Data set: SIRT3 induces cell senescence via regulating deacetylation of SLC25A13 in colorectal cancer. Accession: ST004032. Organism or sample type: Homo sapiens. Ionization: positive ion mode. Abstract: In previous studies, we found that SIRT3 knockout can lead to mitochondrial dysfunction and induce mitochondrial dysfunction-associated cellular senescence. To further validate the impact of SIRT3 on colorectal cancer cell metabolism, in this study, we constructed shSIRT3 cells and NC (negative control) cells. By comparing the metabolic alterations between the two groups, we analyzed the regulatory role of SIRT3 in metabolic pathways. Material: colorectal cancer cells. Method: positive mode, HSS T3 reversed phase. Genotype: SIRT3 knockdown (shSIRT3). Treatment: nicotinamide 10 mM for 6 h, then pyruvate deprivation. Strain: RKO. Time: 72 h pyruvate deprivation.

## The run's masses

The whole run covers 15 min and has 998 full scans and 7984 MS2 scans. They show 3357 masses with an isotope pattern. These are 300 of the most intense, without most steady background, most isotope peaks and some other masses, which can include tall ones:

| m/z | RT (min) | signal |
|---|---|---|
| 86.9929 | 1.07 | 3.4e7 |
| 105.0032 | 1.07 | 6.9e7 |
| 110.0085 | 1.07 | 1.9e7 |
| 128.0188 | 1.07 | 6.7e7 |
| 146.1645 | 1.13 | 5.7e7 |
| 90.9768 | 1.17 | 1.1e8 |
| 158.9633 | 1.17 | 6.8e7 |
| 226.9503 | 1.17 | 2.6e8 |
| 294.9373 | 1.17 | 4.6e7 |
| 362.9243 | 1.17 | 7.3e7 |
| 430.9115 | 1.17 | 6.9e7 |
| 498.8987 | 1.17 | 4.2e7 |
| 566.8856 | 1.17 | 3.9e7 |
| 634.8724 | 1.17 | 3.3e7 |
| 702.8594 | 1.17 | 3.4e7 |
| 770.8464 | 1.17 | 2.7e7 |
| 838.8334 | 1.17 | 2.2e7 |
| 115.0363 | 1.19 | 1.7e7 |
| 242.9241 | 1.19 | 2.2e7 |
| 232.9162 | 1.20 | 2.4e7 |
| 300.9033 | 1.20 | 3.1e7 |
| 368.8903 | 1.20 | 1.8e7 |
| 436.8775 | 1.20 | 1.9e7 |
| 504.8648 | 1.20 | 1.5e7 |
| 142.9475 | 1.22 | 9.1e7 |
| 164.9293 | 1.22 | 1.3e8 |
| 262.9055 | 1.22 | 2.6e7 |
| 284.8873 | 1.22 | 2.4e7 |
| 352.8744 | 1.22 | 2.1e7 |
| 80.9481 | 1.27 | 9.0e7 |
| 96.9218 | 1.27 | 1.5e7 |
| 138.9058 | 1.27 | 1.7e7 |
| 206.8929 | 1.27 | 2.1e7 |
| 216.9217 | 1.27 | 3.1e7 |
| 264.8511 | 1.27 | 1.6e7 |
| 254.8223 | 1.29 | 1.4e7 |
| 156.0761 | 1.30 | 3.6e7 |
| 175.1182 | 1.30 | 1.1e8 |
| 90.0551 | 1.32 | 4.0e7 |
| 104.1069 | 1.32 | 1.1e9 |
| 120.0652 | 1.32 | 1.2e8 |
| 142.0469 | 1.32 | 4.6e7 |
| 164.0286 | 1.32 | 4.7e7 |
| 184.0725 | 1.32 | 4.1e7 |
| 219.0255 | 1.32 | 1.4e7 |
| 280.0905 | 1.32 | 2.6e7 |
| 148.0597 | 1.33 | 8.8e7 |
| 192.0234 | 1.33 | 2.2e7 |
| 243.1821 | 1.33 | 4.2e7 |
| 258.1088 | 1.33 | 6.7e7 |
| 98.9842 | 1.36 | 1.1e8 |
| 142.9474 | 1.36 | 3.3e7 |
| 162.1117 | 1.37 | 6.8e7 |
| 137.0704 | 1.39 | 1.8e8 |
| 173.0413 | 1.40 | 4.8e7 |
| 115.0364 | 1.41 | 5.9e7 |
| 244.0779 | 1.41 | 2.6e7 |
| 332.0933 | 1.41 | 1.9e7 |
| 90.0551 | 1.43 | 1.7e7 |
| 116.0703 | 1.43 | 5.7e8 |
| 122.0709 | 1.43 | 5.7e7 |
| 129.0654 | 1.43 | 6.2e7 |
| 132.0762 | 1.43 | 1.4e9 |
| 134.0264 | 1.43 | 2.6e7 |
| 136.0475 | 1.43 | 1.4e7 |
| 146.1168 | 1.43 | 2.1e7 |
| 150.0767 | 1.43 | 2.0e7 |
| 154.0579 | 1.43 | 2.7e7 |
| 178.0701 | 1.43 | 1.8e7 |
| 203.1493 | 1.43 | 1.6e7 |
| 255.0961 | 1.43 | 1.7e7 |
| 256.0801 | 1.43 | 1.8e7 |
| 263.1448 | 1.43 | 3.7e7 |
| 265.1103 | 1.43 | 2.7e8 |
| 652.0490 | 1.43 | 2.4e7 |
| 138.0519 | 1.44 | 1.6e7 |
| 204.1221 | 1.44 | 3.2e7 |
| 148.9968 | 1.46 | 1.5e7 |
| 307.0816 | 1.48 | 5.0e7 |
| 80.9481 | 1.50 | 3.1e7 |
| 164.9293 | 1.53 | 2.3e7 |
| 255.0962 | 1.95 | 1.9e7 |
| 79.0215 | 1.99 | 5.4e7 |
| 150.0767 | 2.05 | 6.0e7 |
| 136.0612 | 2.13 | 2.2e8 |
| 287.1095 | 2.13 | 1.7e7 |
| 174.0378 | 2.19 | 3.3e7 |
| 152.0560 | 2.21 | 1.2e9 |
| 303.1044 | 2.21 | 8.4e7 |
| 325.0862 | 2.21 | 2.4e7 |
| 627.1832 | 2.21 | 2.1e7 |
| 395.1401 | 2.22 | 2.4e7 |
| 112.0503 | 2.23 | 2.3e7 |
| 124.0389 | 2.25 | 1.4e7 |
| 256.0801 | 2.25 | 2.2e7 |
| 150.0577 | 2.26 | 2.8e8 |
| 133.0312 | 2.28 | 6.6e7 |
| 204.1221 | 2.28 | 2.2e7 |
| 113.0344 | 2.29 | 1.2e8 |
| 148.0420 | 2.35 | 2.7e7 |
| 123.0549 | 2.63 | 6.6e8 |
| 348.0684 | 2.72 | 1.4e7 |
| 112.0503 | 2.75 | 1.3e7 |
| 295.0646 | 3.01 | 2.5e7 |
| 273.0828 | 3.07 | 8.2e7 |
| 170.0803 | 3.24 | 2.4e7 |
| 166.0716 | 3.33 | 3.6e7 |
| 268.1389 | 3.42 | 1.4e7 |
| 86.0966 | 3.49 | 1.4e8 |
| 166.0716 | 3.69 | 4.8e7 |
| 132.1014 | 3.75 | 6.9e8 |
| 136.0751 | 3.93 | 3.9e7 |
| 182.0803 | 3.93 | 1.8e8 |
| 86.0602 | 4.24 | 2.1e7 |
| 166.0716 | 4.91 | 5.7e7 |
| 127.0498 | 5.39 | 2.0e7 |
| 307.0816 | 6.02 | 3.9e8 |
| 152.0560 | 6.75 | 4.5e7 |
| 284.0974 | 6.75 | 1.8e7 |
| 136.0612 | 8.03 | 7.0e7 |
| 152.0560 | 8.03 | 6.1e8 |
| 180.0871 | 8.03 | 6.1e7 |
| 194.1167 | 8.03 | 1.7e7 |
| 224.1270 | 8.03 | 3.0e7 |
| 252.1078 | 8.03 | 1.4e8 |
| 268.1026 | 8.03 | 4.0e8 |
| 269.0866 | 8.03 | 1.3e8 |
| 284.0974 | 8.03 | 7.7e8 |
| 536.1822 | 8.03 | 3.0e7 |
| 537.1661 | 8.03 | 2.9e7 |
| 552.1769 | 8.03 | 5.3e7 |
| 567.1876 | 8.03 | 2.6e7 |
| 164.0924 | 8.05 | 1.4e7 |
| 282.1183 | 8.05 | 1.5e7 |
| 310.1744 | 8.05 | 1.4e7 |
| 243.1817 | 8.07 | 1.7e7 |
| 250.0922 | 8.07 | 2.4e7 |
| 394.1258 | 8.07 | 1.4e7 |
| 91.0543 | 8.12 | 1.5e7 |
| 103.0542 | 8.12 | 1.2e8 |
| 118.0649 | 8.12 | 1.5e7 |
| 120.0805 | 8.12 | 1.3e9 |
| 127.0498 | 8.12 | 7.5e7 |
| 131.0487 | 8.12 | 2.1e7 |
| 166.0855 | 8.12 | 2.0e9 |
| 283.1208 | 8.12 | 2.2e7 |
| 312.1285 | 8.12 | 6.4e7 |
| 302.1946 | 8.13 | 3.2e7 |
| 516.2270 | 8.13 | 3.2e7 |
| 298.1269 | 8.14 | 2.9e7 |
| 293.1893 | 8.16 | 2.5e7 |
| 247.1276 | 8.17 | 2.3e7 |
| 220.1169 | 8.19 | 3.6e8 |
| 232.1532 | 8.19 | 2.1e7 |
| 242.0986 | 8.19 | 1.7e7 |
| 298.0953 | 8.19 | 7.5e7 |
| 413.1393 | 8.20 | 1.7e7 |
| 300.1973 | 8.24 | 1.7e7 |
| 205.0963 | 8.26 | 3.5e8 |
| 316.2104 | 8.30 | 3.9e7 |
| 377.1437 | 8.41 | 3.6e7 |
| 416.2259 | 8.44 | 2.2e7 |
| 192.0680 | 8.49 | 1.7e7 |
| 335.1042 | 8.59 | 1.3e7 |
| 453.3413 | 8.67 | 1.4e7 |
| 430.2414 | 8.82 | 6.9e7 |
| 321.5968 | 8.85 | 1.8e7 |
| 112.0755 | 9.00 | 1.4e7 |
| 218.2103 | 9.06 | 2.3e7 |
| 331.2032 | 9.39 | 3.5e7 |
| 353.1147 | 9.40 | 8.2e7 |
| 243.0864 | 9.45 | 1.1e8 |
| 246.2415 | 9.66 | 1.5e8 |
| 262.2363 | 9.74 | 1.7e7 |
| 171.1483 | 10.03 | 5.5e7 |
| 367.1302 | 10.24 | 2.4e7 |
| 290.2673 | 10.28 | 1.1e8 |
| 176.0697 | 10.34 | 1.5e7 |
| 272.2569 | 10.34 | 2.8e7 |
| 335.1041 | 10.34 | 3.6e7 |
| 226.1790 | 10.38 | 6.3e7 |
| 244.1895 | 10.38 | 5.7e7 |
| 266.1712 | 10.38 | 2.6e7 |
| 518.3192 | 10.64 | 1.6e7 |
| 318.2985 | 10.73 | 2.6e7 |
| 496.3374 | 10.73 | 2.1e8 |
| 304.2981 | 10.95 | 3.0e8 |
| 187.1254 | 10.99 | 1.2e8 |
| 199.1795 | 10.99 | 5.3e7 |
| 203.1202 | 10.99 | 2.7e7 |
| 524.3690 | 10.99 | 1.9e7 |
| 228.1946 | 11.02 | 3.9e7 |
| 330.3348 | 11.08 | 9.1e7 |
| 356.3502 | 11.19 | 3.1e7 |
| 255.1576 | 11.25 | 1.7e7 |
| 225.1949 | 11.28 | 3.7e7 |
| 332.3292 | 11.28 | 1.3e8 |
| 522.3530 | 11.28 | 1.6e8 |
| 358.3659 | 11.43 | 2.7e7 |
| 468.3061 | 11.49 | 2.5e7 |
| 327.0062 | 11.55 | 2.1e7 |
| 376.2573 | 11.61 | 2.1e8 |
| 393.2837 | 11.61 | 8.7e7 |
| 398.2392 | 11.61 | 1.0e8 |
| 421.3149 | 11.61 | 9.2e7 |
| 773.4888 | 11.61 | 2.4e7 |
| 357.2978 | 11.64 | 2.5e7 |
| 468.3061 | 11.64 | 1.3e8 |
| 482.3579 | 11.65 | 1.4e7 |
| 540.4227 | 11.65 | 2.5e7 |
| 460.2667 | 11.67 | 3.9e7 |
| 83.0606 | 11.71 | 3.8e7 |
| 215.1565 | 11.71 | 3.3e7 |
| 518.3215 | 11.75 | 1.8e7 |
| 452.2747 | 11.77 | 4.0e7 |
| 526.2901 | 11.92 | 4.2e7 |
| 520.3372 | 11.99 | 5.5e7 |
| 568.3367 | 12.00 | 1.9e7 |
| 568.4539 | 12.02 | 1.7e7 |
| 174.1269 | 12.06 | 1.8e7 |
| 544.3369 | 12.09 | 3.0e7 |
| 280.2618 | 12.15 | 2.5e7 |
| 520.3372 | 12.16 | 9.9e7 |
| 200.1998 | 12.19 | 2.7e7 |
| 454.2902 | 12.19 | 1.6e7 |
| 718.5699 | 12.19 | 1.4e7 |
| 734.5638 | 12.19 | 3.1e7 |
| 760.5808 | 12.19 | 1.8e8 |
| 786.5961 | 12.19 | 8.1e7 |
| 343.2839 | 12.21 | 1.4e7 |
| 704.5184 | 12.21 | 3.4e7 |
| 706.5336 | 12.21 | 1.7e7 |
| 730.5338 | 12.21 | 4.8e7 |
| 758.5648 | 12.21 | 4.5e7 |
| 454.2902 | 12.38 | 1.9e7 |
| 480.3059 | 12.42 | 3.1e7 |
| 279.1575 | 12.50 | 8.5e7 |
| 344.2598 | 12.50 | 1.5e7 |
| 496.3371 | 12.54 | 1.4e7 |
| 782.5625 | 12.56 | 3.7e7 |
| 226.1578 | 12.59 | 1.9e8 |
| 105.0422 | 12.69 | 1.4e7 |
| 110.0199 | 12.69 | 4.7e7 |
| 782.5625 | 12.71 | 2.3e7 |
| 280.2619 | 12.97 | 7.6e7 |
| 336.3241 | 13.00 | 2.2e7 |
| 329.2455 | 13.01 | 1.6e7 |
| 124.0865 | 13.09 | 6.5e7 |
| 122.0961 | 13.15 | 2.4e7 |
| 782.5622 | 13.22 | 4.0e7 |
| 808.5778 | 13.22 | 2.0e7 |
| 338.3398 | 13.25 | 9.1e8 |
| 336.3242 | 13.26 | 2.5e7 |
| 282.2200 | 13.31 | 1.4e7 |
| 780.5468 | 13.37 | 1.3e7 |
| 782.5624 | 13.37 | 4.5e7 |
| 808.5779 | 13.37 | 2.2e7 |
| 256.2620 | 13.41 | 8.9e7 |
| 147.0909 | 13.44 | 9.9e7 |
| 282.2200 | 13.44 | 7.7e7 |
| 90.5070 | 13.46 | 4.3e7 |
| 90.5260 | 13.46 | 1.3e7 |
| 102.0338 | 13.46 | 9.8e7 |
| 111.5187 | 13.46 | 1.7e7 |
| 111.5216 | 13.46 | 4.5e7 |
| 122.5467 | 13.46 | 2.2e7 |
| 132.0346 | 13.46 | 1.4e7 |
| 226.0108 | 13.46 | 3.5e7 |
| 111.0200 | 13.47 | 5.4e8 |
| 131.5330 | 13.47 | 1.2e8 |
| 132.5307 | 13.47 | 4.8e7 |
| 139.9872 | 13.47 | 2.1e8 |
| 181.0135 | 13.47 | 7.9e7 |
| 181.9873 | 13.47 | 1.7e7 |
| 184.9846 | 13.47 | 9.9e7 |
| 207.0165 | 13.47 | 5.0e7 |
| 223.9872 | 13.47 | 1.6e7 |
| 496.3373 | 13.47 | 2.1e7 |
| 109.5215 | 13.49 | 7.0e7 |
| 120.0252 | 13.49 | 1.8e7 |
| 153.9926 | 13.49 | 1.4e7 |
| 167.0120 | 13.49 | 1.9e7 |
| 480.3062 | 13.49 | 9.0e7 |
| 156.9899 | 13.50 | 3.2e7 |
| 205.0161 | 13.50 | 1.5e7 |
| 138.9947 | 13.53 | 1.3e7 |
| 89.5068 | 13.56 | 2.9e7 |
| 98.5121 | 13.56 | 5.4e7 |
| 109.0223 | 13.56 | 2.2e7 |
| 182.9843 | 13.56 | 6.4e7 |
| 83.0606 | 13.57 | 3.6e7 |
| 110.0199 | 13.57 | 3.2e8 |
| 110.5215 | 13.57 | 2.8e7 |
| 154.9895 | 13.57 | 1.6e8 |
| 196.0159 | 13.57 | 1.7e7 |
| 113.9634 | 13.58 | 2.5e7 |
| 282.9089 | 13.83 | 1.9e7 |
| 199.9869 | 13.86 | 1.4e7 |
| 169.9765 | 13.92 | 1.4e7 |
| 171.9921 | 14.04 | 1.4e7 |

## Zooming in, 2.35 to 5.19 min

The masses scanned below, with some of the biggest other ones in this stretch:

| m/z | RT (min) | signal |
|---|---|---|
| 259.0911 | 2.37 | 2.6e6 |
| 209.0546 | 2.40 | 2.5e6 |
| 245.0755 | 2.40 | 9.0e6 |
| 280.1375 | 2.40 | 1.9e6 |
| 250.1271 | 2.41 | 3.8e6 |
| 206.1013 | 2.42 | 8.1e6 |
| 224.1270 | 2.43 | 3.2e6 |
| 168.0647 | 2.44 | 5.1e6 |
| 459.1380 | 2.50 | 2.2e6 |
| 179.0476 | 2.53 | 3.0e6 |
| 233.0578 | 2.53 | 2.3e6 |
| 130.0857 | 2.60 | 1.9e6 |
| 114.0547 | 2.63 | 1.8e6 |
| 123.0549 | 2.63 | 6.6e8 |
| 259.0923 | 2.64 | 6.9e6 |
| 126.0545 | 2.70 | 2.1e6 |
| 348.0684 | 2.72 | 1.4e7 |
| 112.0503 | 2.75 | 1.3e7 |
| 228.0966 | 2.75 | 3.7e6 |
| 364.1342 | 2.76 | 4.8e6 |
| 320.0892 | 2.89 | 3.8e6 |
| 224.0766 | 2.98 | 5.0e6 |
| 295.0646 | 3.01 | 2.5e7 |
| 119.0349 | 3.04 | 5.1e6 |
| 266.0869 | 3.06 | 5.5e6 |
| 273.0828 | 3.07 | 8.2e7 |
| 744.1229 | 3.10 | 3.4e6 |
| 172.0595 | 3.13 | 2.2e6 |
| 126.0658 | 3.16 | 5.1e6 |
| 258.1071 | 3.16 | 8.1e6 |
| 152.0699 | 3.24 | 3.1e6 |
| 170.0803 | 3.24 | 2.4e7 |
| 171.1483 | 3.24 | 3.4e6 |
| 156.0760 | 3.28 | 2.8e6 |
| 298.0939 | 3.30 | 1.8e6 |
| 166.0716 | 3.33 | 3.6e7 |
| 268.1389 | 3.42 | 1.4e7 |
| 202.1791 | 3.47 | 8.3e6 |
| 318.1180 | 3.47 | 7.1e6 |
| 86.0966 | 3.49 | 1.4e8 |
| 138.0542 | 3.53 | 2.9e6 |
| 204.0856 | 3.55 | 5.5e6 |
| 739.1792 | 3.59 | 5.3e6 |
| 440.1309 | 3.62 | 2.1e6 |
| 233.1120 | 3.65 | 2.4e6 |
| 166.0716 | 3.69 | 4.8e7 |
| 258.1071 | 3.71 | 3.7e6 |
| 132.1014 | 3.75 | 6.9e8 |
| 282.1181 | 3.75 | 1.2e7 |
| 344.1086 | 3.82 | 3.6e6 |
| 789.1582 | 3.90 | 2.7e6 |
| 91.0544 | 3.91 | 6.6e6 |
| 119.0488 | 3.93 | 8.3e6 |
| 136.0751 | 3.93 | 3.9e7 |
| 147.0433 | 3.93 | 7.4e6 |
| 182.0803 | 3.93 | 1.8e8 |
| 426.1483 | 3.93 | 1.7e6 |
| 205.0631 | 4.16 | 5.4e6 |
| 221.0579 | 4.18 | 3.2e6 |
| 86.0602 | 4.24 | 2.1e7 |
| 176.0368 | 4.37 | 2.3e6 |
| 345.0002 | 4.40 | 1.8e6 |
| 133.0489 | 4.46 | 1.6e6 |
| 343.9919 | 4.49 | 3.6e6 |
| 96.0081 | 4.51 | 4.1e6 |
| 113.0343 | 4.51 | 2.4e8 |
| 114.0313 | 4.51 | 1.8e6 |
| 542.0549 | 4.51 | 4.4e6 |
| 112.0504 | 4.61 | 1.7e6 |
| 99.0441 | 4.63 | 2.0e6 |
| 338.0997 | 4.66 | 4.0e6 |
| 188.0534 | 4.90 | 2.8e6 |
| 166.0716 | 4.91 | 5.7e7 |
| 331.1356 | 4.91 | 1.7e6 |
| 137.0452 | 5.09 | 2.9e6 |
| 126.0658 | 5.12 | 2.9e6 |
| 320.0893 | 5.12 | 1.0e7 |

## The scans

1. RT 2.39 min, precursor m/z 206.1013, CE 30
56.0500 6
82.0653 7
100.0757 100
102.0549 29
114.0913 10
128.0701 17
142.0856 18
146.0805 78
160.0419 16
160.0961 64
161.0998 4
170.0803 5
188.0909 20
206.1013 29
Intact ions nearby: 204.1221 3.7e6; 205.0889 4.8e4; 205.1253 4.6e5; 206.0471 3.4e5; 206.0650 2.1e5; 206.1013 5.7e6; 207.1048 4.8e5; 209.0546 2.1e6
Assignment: Peaks explained: 146.0805 C6H12NO3+, 100.0757 C5H10NO+. Likely formula C8H15NO5 ([M+H]+, ion C8H16NO5+). Estimated probability 0.98. Class: Carboxylic acids and derivatives.
Possible structures for C8H15NO5 [M+H]+ (probability): COC(=O)C(C)NC(C(=O)O)C(C)O (in silico), p=7%; CC(CC(=O)O)NC(C(=O)O)C(C)O (in silico), p=3%; something else, p=90%

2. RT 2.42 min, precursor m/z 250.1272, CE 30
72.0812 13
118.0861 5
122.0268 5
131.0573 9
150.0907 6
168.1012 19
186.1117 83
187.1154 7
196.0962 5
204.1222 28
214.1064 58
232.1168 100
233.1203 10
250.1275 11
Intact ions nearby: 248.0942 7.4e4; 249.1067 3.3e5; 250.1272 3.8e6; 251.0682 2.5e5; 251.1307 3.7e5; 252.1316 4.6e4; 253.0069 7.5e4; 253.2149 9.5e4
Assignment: Likely formula C10H19NO6 ([M+H]+, ion C10H20NO6+). Estimated probability 0.99. Class: Carboxylic acids and derivatives.
Possible structures for C10H19NO6 [M+H]+ (probability): CC(C)C(NCC1(O)OCC(O)C1O)C(=O)O (in silico), p=14%; CC(C)C(NCC(=O)C(O)C(O)CO)C(=O)O, p=13%; O=C(O)CCCCNCC1(O)OCC(O)C1O, p=4%; something else, p=69%

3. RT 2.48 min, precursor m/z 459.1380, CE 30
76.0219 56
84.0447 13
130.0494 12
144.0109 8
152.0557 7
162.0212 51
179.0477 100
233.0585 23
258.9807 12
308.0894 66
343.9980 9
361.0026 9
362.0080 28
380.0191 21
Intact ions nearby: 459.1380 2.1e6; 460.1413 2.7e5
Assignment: Small ions: 130.0494 C5H8NO3+, 84.0447 C4H6NO+. Formula candidates: C23H27N2O4S2+ 0.15.

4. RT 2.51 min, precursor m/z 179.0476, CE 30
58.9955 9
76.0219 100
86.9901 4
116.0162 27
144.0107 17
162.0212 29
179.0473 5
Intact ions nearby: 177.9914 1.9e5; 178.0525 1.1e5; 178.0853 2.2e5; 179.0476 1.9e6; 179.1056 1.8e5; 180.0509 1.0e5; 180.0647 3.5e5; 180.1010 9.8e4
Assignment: Fragment formulas: 162.0212 C5H8NO3S+, 144.0107 C5H6NO2S+, 116.0162 C4H6NOS+, 86.9901 C3H3OS+, 76.0219 C2H6NS+, 58.9955 C2H3S+. Cys-gly, C5H10N2O3S, [M+H]+, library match (level 2). SMILES NC(CS)C(O)=NCC(=O)O. Class: Organic acids and derivatives / Carboxylic acids and derivatives.

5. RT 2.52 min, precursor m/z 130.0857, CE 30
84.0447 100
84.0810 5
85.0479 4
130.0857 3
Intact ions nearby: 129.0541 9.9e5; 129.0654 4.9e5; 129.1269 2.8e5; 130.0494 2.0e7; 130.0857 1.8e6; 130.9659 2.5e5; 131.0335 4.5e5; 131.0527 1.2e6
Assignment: Fragments: 84.0810 C5H10N+, 84.0447 C4H6NO+. Likely formula C6H11NO2 ([M+H]+, ion C6H12NO2+). Estimated probability 0.92. Class: Carboxylic acids and derivatives.
Possible structures for C6H11NO2 [M+H]+ (probability): Pipecolic acid, O=C(O)C1CCCCN1, p=44%; something else, p=56%

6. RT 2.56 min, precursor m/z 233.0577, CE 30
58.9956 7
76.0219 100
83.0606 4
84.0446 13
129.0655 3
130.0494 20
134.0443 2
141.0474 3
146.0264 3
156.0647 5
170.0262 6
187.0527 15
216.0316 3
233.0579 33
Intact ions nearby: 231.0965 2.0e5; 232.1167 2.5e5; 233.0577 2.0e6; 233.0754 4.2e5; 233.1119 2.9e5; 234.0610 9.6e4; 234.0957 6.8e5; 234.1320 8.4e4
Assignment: The ion is C8H13N2O4S+. Estimated probability 1.00.

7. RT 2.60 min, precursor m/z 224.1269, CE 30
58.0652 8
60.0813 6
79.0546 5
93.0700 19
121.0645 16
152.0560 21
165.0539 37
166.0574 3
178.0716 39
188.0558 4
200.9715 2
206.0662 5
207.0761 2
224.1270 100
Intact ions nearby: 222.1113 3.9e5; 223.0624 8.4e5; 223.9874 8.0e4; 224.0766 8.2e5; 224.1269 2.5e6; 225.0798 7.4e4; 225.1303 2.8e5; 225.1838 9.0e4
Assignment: Losses from the precursor: C3H9N to 165.0539. The ion is C12H18NO3+. A better scan would help confirm this. Estimated probability 0.98.

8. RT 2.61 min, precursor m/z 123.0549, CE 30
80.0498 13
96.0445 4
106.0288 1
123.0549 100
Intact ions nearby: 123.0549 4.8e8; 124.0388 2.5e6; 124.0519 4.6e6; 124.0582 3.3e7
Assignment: Fragment formulas: 106.0288 C6H4NO+, 96.0445 C5H6NO+, 80.0498 C5H6N+. C6H6N2O, seen as [M+H]+; assigned to Nicotinamide, NC(=O)c1cccnc1. Estimated probability 0.91.
Possible structures for C6H6N2O [M+H]+ (probability): Nicotinamide, NC(=O)c1cccnc1, p=91%; something else, p=9%

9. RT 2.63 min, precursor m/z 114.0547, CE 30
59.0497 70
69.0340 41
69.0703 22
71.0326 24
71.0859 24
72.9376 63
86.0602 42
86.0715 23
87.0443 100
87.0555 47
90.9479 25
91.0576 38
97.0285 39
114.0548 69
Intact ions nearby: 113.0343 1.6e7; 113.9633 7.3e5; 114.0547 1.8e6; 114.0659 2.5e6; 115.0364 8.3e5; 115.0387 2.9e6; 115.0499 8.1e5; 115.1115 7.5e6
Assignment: Losses from the precursor: NH3 to 97.0285, HCN to 87.0443, CO to 86.0602, CH3NO to 69.0340. Peaks explained: 87.0443 C4H7O2+, 86.0602 C4H8NO+, 59.0497 C3H7O+. Likely formula C5H7NO2 ([M+H]+, ion C5H8NO2+). Estimated probability 0.74. The spectrum may be mixed.

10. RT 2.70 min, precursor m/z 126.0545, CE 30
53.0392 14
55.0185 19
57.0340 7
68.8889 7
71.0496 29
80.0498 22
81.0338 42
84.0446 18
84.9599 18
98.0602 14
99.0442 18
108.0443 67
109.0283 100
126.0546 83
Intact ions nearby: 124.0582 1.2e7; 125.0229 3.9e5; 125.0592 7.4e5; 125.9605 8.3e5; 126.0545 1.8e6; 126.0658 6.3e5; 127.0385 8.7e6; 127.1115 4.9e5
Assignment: The ion is C6H8NO2+. Estimated probability 0.99.

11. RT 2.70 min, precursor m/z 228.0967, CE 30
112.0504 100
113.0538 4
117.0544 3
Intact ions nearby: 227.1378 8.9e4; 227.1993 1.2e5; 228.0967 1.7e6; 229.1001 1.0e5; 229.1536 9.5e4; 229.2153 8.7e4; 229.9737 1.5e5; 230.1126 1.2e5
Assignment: Likely formula C9H13N3O4 ([M+H]+, ion C9H14N3O4+). Estimated probability 0.75.
Possible structures for C9H13N3O4 [M+H]+ (probability): Deoxycytidine, N=c1ccn(C2CC(O)C(CO)O2)c(O)n1, p=16%; something else, p=84%

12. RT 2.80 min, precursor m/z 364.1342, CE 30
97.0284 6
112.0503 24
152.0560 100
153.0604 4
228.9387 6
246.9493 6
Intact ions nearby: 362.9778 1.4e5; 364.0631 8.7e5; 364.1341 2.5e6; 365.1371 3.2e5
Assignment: Small ions: 112.0503 C4H6N3O+, 97.0284 C5H5O2+. Formula candidates: C14H18N7O5+ 0.32; C14H26N3O4S2+ 0.30.

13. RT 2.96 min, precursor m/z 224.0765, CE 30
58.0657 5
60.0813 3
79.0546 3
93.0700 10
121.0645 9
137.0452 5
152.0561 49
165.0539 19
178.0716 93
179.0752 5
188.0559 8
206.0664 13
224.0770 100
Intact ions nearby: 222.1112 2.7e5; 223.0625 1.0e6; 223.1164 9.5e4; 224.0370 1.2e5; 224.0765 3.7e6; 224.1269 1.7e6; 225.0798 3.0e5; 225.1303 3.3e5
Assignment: Best ion formula, uncertain: C8H10N5O3+. Estimated probability 0.60.
Possible structures for C8H9N5O3 [M+H]+ (probability): CC(O)C(=O)Nc1nc2nc[nH]c2c(=O)[nH]1 (in silico), p=13%; something else, p=87%

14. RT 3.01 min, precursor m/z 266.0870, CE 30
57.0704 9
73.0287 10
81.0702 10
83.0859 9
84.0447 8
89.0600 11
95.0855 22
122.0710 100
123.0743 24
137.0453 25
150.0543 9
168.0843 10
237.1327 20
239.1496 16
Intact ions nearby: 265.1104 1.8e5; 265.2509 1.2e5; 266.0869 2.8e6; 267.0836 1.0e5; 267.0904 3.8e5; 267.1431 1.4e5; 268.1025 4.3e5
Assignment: Fragments: 137.0453 C5H5N4O+, 122.0710 C6H8N3+, 95.0855 C7H11+. Formula C10H11N5O4 ([M+H]+), rings plus double bonds: 8. No structure assigned.

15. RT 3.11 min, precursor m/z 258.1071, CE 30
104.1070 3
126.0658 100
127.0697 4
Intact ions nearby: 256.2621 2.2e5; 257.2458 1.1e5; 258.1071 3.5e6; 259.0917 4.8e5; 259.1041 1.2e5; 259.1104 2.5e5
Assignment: Losses from the precursor: C5H8O4 to 126.0658. [M+H]+ of C10H15N3O5; best candidate, uncertain: 5-Methylcytidine, Cc1cn(C2OC(CO)C(O)C2O)c(=O)nc1N. Estimated probability 0.56.
Possible structures for C10H15N3O5 [M+H]+ (probability): 5-Methylcytidine, Cc1cn(C2OC(CO)C(O)C2O)c(=O)nc1N, p=56%; N4-methylcytidine, CNc1ccn(C2OC(CO)C(O)C2O)c(=O)n1, p=7%; something else, p=37%

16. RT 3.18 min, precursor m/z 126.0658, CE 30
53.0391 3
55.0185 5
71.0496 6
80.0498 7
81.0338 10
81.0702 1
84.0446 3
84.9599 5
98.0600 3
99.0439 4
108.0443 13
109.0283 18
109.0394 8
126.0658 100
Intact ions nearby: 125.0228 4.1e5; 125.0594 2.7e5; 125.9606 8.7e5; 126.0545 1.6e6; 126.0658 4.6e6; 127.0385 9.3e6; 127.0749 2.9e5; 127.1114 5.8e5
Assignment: Elutes with scan 15, whose fragments include this mass, so it may be a piece broken off in the ion source. From this scan alone: Losses from the precursor: NH3 to 109.0394. Likely formula C5H7N3O ([M+H]+, ion C5H8N3O+).

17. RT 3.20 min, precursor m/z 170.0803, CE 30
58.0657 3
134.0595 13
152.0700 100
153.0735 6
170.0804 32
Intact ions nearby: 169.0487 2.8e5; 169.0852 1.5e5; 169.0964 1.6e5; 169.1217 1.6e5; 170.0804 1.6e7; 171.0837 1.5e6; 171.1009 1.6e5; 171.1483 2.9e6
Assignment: Losses from the precursor: H2O to 152.0700, 2 H2O to 134.0595. Peaks explained: 152.0700 C8H10NO2+, 134.0595 C8H8NO+. Likely pyridoxine, Cc1ncc(CO)c(CO)c1O (C8H11NO3, [M+H]+). Estimated probability 0.90. Class: Pyridines and derivatives.
Possible structures for C8H11NO3 [M+H]+ (probability): pyridoxine, Cc1ncc(CO)c(CO)c1O, p=90%; something else, p=10%

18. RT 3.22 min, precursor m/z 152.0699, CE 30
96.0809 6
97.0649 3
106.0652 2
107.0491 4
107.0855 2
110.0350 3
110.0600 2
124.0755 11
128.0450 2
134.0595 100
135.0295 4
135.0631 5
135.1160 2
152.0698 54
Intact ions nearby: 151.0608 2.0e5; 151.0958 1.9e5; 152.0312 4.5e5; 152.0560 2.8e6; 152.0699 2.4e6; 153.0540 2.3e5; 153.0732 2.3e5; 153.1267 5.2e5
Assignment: Appears at about the same time as scan 17, and together they fit one molecule, C8H11NO3, as [M+H]+ there and [M+H-H2O]+ here. So this ion is probably C8H10NO2+.

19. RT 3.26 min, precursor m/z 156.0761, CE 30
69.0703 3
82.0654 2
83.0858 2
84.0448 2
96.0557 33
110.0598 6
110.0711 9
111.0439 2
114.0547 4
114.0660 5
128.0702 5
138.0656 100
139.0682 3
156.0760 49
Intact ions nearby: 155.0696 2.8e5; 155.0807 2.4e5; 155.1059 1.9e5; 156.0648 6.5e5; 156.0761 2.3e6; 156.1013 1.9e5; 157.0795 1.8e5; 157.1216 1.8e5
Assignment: Likely formula C6H9N3O2 ([M+H]+, ion C6H10N3O2+). Estimated probability 0.97.
Possible structures for C6H9N3O2 [M+H]+ (probability): 3-(2-amino-1H-imidazol-5-yl)propanoic acid, Nc1ncc(CCC(=O)O)[nH]1, p=23%; something else, p=77%

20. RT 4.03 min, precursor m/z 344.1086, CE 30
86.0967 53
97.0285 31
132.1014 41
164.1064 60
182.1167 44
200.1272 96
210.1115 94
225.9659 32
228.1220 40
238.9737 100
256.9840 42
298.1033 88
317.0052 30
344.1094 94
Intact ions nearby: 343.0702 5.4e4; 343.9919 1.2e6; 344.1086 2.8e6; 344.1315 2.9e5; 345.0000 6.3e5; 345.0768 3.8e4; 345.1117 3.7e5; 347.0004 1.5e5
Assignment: Losses from the precursor: CH2O2 to 298.1033. Assigned ions: 200.1272 C10H18NO3+, 182.1167 C10H16NO2+, 164.1064 C10H14NO+, 86.0967 C5H12N+. Likely formula C11H22NO9P ([M+H]+, ion C11H23NO9P+).

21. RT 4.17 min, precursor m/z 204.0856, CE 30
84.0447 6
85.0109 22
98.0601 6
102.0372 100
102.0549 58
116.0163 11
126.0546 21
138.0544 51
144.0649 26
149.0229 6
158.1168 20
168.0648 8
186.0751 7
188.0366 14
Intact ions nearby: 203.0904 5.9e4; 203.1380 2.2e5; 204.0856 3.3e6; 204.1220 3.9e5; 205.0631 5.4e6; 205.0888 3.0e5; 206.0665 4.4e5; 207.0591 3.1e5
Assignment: Losses from the precursor: C2H4O2 to 144.0649. The ion is C8H14NO5+. Much of the strong signal is not assigned to this ion.

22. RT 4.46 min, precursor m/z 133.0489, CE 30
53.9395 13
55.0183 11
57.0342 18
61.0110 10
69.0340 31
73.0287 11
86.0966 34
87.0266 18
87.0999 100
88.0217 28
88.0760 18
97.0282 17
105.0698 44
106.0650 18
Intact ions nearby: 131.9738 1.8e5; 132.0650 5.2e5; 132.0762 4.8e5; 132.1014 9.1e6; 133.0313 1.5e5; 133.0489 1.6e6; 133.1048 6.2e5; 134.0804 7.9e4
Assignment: Losses from the precursor: 2 H2O to 97.0282, C2H4O2 to 73.0287, CH2O2 + H2O to 69.0340. Small ions: 73.0287 C3H5O2+, 55.0183 C3H3O+.

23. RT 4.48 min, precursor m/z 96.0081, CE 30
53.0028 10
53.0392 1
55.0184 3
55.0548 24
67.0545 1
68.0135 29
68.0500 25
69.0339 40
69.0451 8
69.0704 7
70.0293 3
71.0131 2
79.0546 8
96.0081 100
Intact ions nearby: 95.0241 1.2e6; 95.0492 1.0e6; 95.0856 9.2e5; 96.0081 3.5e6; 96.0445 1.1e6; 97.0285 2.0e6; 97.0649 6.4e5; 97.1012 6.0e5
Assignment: Losses from the precursor: CO to 68.0135, HNCO to 53.0028. Small ions: 68.0135 C3H2NO+.

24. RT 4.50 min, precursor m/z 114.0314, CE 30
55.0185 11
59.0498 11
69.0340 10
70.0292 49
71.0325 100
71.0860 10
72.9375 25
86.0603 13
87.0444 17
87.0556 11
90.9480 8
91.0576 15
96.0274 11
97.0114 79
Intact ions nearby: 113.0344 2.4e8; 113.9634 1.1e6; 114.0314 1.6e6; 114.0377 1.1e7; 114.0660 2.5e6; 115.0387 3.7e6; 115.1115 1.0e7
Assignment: Small ions: 70.0292 C3H4NO+, 69.0340 C4H5O+. The spectrum may be mixed.

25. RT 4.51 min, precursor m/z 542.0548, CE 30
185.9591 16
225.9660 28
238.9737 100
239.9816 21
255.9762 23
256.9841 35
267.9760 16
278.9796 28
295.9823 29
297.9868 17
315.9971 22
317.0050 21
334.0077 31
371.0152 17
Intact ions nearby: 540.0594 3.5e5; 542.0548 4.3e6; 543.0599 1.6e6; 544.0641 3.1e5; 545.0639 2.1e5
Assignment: Reads as inorganic or metal-containing ion. Estimated probability 0.80.

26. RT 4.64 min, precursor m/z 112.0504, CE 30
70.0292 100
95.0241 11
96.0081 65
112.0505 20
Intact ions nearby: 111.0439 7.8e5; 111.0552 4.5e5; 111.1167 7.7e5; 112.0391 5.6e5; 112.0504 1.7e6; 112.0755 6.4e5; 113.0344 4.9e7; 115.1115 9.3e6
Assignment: Losses from the precursor: NH3 to 95.0241. Assigned product ions: 95.0241 C4H3N2O+, 70.0292 C3H4NO+. Likely Isocytosine, Nc1nc(=O)cc[nH]1 (C4H5N3O, [M+H]+). Estimated probability 0.72. Class: Diazines.
Possible structures for C4H5N3O [M+H]+ (probability): Isocytosine, Nc1nc(=O)cc[nH]1, p=72%; 4-amino-5H-pyrimidin-2-one, NC1=NC(=O)N=CC1, p=8%; something else, p=20%

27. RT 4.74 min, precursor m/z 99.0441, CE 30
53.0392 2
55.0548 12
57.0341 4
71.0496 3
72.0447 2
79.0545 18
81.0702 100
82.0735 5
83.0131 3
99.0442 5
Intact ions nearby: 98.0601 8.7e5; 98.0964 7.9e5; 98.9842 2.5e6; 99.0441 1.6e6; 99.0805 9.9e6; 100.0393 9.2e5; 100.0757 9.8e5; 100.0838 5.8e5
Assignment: Likely formula C5H6O2 ([M+H]+, ion C5H7O2+). Much of the strong signal is not assigned to this ion. The spectrum may be mixed.

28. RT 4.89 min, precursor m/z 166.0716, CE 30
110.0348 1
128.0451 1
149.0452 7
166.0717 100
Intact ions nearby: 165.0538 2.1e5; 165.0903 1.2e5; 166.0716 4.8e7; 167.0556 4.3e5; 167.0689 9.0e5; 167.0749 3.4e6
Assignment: Losses from the precursor: NH3 to 149.0452. Likely formula C6H7N5O ([M+H]+, ion C6H8N5O+). Estimated probability 0.87.
Possible structures for C6H7N5O [M+H]+ (probability): 1-Methylguanine, Cn1c(N)nc2nc[nH]c2c1=O, p=38%; 2-amino-9-methanidyl-1,9-dihydropurin-9-ium-6-one, [CH2-][NH+]1C=Nc2c1nc(N)[nH]c2=O, p=13%; 9-Methylguanine, Cn1cnc2c(O)nc(N)nc21, p=6%; something else, p=43%

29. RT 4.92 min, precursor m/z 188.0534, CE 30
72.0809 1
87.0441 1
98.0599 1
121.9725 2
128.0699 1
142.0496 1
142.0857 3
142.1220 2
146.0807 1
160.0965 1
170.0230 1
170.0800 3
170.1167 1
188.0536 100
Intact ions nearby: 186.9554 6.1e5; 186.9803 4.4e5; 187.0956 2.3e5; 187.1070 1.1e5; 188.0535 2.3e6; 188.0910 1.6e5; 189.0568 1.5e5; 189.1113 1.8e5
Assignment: Elutes with scan 28, and together they fit one molecule, C6H7N5O, as [M+H]+ there and [M+Na]+ here. The ion is then C6H7N5NaO+.

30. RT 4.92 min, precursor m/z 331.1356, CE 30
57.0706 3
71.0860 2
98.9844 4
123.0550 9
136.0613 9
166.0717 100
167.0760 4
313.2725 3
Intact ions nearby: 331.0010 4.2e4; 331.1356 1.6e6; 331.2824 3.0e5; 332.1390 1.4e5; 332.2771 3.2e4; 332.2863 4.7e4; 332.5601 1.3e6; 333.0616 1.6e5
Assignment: Comes out with scan 28, and the two masses fit one molecule, C6H7N5O, as [M+H]+ there and [2M+H]+ here. Without that clue: Possibly a dimer of the ion at 166.0717. Small ions: 136.0613 C5H6N5+, 123.0550 C6H7N2O+.

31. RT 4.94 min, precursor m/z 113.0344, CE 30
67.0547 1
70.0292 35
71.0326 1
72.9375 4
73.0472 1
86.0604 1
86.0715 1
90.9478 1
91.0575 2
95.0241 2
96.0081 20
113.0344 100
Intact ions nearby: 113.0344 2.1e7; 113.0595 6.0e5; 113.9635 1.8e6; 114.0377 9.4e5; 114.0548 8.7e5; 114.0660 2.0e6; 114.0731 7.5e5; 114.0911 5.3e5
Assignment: C4H4N2O2, seen as [M+H]+. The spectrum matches Uracil, O=c1cc[nH]c(=O)[nH]1 (MSI level 2). A positional isomer or stereoisomer could give the same spectrum. Compound class: Organoheterocyclic compounds > Diazines.

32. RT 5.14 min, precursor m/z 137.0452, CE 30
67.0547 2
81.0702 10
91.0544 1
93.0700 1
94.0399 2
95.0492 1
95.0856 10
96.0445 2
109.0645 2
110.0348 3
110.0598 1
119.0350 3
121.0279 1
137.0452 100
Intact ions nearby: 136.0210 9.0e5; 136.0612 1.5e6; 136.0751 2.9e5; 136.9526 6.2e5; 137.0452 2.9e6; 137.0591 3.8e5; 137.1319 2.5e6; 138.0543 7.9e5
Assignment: Losses from the precursor: HCN to 110.0348. Fragment formulas: 119.0350 C5H3N4+, 110.0348 C4H4N3O+, 94.0399 C4H4N3+. The ion is C5H5N4O+. The spectrum may be mixed.

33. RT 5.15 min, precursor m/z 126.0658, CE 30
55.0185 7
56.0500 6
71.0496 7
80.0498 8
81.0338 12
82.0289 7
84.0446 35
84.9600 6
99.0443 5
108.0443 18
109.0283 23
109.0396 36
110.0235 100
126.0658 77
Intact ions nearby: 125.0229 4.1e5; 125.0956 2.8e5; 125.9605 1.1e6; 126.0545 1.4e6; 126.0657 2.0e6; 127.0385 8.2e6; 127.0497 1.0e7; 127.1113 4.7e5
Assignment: Losses from the precursor: NH3 to 109.0396. Fragment formulas: 109.0396 C5H5N2O+, 84.0446 C4H6NO+, 71.0496 C4H7O+, 55.0185 C3H3O+. Likely formula C5H7N3O ([M+H]+, ion C5H8N3O+). The spectrum may be mixed.

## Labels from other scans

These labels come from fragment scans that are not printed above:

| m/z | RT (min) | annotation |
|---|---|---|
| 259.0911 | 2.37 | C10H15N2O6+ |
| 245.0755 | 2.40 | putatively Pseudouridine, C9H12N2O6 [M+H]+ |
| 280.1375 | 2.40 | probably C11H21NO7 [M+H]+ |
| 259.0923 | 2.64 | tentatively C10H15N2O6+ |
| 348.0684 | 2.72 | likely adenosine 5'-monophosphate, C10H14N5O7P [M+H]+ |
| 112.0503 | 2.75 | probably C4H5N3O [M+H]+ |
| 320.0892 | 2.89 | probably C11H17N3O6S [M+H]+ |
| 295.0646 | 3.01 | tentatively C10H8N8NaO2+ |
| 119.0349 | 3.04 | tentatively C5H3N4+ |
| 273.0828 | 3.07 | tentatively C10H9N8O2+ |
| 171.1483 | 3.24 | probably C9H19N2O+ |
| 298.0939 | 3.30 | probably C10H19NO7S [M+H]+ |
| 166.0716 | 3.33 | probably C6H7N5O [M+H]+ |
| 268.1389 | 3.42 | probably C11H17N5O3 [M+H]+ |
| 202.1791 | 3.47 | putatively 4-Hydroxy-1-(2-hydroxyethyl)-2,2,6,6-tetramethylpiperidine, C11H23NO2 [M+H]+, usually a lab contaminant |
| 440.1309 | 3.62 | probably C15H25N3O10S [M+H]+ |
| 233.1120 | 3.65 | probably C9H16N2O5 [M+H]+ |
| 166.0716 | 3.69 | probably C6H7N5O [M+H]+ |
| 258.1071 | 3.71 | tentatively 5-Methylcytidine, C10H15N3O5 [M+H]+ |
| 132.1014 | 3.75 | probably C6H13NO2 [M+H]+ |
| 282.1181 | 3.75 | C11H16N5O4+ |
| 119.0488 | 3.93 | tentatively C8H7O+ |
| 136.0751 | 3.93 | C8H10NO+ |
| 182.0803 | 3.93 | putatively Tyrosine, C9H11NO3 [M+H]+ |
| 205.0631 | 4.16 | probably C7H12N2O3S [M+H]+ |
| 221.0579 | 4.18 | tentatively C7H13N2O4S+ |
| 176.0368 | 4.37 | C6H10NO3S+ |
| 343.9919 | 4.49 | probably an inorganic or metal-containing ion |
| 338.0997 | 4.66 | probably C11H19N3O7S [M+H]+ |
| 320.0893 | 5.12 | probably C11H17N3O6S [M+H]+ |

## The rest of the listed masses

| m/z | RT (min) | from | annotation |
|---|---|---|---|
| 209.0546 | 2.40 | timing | probably [M+H-2H2O]+ of the molecule that gives 245.0755 (putatively Pseudouridine) |
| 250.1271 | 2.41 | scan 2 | probably C10H19NO6 [M+H]+ |
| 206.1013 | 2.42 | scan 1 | probably C8H15NO5 [M+H]+ |
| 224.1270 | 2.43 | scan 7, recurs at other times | probably C12H18NO3+ (perhaps background, or a peak's tail) |
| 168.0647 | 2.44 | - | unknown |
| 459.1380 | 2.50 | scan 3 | unknown |
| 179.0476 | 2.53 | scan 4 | putatively Cys-gly, C5H10N2O3S [M+H]+ |
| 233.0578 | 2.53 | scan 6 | C8H13N2O4S+ |
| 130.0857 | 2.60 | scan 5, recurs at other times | probably C6H11NO2 [M+H]+ (perhaps background, or a peak's tail) |
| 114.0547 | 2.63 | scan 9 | probably C5H7NO2 [M+H]+ (the spectrum may be mixed) |
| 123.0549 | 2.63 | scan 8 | Nicotinamide, C6H6N2O [M+H]+ |
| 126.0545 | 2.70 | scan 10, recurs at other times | C6H8NO2+ (perhaps background, or a peak's tail) |
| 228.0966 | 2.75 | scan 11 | probably C9H13N3O4 [M+H]+ |
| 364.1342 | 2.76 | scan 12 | unknown |
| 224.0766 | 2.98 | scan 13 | tentatively C8H10N5O3+ |
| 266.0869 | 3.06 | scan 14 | probably C10H11N5O4 [M+H]+ |
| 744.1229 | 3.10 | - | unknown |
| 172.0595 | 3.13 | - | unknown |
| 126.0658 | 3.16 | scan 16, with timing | C5H8N3O+, probably an in-source fragment of the molecule that gives 258.1071 (tentatively 5-Methylcytidine) |
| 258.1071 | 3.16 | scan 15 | tentatively 5-Methylcytidine, C10H15N3O5 [M+H]+ |
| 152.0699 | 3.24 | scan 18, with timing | probably [M+H-H2O]+ of the molecule that gives 170.0803 (likely pyridoxine) |
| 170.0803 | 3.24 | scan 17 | likely pyridoxine, C8H11NO3 [M+H]+ |
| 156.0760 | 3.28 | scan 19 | probably C6H9N3O2 [M+H]+ |
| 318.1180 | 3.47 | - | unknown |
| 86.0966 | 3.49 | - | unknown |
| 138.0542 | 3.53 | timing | probably an in-source fragment of the molecule that gives 204.0856 (C8H14NO5+) |
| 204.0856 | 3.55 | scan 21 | probably C8H14NO5+ (the spectrum may be mixed) |
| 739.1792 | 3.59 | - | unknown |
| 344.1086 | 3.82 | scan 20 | probably C11H22NO9P [M+H]+ |
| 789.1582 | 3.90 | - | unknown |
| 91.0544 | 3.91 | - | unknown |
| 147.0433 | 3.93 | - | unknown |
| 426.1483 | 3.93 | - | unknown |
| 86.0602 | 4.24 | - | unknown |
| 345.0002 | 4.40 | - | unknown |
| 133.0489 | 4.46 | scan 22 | unknown |
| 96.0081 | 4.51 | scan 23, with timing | probably [M+H-NH3]+ of the molecule that gives 113.0343 (putatively Uracil) |
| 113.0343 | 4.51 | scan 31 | putatively Uracil, C4H4N2O2 [M+H]+ |
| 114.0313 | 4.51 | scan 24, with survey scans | probably an isotope peak of 113.0343 |
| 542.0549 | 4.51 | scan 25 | probably an inorganic or metal-containing ion |
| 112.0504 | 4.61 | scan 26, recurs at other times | likely Isocytosine, C4H5N3O [M+H]+ (perhaps background, or a peak's tail) |
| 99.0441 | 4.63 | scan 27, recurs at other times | probably C5H6O2 [M+H]+ (the spectrum may be mixed) (perhaps background, or a peak's tail) |
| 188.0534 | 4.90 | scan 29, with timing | probably [M+Na]+ of the molecule that gives 166.0716 (C6H7N5O) |
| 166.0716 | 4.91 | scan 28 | probably C6H7N5O [M+H]+ |
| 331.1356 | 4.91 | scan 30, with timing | probably [2M+H]+ of the molecule that gives 166.0716 (C6H7N5O) |
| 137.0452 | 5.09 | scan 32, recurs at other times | probably C5H5N4O+ (the spectrum may be mixed) (perhaps background, or a peak's tail) |
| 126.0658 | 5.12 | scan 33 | probably C5H7N3O [M+H]+ (the spectrum may be mixed) |

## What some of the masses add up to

- At 2.40 min, 2 masses probably come from one molecule, putatively Pseudouridine (C9H12N2O6): 245.0755 [M+H]+ and 209.0546 [M+H-2H2O]+.
- At 3.16 min, 2 masses probably come from one molecule, tentatively 5-Methylcytidine (C10H15N3O5): 258.1071 [M+H]+ and 126.0658 fragment.
- At 3.24 min, 2 masses probably come from one molecule, likely pyridoxine (C8H11NO3): 170.0803 [M+H]+ and 152.0699 [M+H-H2O]+.
- At 4.51 min, 2 masses probably come from one molecule, putatively Uracil (C4H4N2O2): 113.0343 [M+H]+ and 96.0081 [M+H-NH3]+.
- At 4.91 min, 3 masses probably come from one molecule, C6H7N5O: 166.0716 [M+H]+, 188.0534 [M+Na]+ and 331.1356 [2M+H]+.